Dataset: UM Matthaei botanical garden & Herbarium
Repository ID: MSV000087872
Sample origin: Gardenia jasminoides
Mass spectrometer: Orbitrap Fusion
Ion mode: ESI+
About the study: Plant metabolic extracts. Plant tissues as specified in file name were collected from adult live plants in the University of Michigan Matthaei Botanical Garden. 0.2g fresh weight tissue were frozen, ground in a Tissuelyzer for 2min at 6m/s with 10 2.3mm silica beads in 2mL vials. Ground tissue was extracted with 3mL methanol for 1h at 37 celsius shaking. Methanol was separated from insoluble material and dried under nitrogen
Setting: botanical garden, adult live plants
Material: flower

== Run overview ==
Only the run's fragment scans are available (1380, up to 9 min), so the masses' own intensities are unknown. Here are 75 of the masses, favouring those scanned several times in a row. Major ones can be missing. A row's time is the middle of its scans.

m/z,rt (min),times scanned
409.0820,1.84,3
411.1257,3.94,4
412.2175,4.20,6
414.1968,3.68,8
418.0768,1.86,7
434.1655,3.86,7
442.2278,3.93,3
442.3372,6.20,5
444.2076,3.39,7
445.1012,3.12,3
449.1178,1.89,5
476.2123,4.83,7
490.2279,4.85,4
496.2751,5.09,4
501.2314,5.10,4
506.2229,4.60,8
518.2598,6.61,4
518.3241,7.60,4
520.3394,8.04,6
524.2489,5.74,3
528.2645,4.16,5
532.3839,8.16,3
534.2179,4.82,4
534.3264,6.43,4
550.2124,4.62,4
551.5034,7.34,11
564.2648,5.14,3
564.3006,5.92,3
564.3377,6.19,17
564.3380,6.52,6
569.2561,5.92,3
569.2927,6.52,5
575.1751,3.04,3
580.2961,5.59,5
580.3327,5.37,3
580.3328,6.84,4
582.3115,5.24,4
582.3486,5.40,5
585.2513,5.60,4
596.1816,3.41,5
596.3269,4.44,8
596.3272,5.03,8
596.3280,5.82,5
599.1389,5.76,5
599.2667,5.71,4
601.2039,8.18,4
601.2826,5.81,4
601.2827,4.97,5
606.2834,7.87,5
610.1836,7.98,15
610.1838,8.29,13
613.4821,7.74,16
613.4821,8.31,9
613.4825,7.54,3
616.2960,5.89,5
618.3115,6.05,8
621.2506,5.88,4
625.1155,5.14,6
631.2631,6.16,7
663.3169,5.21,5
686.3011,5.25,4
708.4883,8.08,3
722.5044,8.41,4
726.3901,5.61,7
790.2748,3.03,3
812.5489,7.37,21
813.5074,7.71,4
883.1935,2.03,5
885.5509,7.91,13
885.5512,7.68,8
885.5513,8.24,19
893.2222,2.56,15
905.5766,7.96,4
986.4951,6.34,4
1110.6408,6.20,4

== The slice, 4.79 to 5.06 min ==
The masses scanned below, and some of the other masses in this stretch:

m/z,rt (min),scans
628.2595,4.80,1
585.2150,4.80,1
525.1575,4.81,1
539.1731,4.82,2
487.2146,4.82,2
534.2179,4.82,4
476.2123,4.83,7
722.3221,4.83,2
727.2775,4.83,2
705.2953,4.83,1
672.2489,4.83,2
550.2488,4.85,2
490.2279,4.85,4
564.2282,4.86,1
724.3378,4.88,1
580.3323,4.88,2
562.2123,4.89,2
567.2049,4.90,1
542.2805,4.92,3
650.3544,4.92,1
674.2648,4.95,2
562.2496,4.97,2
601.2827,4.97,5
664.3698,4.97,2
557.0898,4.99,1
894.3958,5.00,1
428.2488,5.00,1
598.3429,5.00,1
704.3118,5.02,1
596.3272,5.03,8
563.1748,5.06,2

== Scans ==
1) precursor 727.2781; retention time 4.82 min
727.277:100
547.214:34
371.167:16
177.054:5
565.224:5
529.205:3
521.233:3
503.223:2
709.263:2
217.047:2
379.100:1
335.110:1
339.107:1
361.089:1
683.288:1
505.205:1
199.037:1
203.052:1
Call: Ion C32H48NaO17+, likely [M+Na]+ of C32H48O17; structure open. A better scan would help confirm this.

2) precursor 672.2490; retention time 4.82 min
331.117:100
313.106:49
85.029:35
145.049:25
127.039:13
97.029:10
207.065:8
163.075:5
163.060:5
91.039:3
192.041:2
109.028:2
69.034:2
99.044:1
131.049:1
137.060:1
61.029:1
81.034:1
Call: Peaks explained: 331.117 C18H19O6+, 313.106 C18H17O5+, 145.049 C6H9O4+, 127.039 C6H7O3+, 97.029 C5H5O2+, 85.029 C4H5O2+. Ion C30H42NO16+, likely [M+NH4]+ of C30H38O16; structure open.

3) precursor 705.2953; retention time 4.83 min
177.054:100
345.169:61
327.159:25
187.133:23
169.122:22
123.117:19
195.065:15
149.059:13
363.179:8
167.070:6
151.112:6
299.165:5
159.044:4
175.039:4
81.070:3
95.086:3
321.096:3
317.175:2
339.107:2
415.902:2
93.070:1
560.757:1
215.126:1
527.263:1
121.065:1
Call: Comes out with scan 1, and together they fit one molecule, C32H48O17, as [M+Na]+ there and [M+H]+ here. The ion is then C32H49O17+.

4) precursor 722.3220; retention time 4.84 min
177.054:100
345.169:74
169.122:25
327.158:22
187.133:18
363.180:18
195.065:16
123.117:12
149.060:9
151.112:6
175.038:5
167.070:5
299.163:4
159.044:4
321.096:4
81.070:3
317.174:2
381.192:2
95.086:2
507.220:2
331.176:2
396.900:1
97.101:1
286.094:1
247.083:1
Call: Appears at about the same time as scan 1, and the two masses fit one molecule, C32H48O17, as [M+Na]+ there and [M+NH4]+ here. The ion is then C32H52NO17+.

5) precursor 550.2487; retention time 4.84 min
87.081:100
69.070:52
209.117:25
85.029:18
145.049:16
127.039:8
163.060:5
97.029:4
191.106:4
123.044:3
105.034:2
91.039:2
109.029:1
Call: Fragments: 209.117 C12H17O3+, 87.081 C5H11O+, 85.029 C4H5O2+, 69.070 C5H9+. Ion C24H40NO13+, likely [M+NH4]+ of C24H36O13; structure open.

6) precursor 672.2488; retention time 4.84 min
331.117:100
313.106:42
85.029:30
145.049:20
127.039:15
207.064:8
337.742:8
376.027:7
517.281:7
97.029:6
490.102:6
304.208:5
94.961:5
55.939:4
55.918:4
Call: Fragments: 331.117 C18H19O6+, 207.064 C11H11O4+, 145.049 C6H9O4+, 127.039 C6H7O3+, 97.029 C5H5O2+, 85.029 C4H5O2+. Ion C30H42NO16+, likely [M+NH4]+ of C30H38O16; structure open.

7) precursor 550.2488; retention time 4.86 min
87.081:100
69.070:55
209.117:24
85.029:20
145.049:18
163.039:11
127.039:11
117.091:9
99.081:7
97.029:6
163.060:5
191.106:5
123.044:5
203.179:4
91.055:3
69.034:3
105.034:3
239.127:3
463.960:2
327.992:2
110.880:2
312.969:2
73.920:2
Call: Ion C24H40NO13+, likely [M+NH4]+ of C24H36O13; structure open.

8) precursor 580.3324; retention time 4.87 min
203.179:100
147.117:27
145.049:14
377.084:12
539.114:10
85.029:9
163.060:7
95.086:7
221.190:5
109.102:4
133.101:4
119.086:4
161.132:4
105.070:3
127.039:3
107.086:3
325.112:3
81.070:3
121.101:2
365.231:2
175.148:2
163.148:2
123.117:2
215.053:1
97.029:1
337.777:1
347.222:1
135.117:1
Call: Peaks explained: 203.179 C15H23+, 147.117 C11H15+. Ion C27H50NO12+, likely [M+NH4]+ of C27H46O12; structure open.

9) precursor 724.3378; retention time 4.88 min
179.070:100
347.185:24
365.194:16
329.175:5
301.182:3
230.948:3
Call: Ion C32H54NO17+, likely [M+NH4]+ of C32H50O17; structure open. This ion alone may not settle the call.

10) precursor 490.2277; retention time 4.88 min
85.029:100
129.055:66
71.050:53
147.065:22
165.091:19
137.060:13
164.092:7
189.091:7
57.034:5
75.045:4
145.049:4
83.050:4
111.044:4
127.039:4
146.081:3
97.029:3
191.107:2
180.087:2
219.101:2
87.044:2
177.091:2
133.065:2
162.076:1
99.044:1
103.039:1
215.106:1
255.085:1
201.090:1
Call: Fragments: 165.091 C10H13O2+, 147.065 C6H11O4+, 137.060 C8H9O2+, 129.055 C6H9O3+, 85.029 C4H5O2+, 71.050 C4H7O+. Tentatively Eugenol rutinoside, C=CCc1ccc(OC2OC(COC3OC(C)C(O)C(O)C3O)C(O)C(O)C2O)c(OC)c1 or a related isomer (C22H32O11, [M+NH4]+).
Ranked candidates for C22H32O11 [M+NH4]+:
- Eugenol rutinoside, C=CCc1ccc(OC2OC(COC3OC(C)C(O)C(O)C3O)C(O)C(O)C2O)c(OC)c1 (0.35)
- none of these (0.65)

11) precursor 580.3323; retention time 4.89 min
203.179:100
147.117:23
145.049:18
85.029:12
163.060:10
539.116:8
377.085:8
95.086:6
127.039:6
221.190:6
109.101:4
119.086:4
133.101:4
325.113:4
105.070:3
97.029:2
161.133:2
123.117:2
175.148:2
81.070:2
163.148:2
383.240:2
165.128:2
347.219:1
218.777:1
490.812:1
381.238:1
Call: Peaks explained: 203.179 C15H23+, 163.060 C6H11O5+, 147.117 C11H15+, 145.049 C6H9O4+, 95.086 C7H11+, 85.029 C4H5O2+. Ion C27H50NO12+, likely [M+NH4]+ of C27H46O12; structure open.

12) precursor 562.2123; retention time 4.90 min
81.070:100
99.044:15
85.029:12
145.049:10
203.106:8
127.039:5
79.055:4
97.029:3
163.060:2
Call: Assigned ions: 99.044 C5H7O2+, 81.070 C6H9+. Best ion formula, uncertain: C24H36NO14+.

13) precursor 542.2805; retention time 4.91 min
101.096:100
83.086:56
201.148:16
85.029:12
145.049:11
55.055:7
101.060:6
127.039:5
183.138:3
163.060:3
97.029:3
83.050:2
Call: Ion C23H44NO13+, likely [M+NH4]+ of C23H40O13; structure open.

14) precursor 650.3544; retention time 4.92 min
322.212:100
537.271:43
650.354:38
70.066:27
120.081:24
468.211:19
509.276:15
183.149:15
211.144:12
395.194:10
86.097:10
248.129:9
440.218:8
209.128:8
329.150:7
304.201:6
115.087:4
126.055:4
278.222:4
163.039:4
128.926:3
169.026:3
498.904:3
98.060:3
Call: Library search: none. Formula: undetermined. Fragments with one fitting formula: 120.081 C8H10N+, 86.097 C5H12N+. Often a marker: 120.081 (phenylalanine immonium); isomers are possible.

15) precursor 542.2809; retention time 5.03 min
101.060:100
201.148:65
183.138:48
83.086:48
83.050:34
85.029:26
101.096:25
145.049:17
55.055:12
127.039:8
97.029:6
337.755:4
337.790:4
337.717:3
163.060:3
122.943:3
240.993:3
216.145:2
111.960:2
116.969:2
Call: Fragment formulas: 201.148 C11H21O3+, 183.138 C11H19O2+, 101.060 C5H9O2+, 83.086 C6H11+. Ion C23H44NO13+, likely [M+NH4]+ of C23H40O13; structure open. Likely class: Fatty Acyls.

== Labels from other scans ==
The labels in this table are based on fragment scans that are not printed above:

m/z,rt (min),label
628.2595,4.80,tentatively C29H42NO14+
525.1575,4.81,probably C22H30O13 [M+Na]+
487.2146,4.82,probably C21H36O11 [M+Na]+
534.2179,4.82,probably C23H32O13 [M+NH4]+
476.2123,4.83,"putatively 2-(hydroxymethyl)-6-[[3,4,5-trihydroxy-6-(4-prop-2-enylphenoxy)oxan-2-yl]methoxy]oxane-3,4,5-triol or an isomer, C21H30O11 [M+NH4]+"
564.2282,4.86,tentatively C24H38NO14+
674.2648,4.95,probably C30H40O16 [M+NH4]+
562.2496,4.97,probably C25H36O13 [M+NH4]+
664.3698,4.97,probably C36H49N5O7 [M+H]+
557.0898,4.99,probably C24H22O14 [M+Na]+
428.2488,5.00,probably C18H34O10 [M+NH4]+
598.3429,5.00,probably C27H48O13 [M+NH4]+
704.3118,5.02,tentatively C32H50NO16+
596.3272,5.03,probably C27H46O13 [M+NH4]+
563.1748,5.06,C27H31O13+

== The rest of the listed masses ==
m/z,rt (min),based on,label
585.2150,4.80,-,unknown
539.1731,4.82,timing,probably [M+Na]+ of the molecule that gives 534.2179 (C23H32O13)
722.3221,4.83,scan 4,probably C32H48O17 [M+NH4]+
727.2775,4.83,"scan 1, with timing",probably [M+Na]+ of the molecule that gives 722.3221 (C32H48O17)
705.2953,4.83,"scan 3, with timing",probably [M+H]+ of the molecule that gives 722.3221 (C32H48O17)
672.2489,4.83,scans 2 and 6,probably C30H38O16 [M+NH4]+
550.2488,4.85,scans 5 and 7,probably C24H36O13 [M+NH4]+
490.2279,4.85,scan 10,"tentatively Eugenol rutinoside or an isomer, C22H32O11 [M+NH4]+"
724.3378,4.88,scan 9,probably C32H50O17 [M+NH4]+
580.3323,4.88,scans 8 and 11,probably C27H46O12 [M+NH4]+
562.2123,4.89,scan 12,tentatively C24H36NO14+
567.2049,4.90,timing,probably [M+Na]+ of the molecule that gives 562.2496 (C25H36O13)
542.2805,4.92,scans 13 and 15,probably C23H40O13 [M+NH4]+
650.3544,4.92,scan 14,unknown
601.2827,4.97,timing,probably [M+Na]+ of the molecule that gives 596.3272 (C27H46O13)
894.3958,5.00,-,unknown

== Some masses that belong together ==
- At 4.82 min, 2 masses probably come from one molecule, C23H32O13: 534.2179 [M+NH4]+ and 539.1731 [M+Na]+.
- At 4.83 min, 3 masses probably come from one molecule, C32H48O17: 722.3221 [M+NH4]+, 705.2953 [M+H]+ and 727.2775 [M+Na]+.
- At 4.97 min, 2 masses probably come from one molecule, C25H36O13: 562.2496 [M+NH4]+ and 567.2049 [M+Na]+.
- At 5.03 min, 2 masses probably come from one molecule, C27H46O13: 596.3272 [M+NH4]+ and 601.2827 [M+Na]+.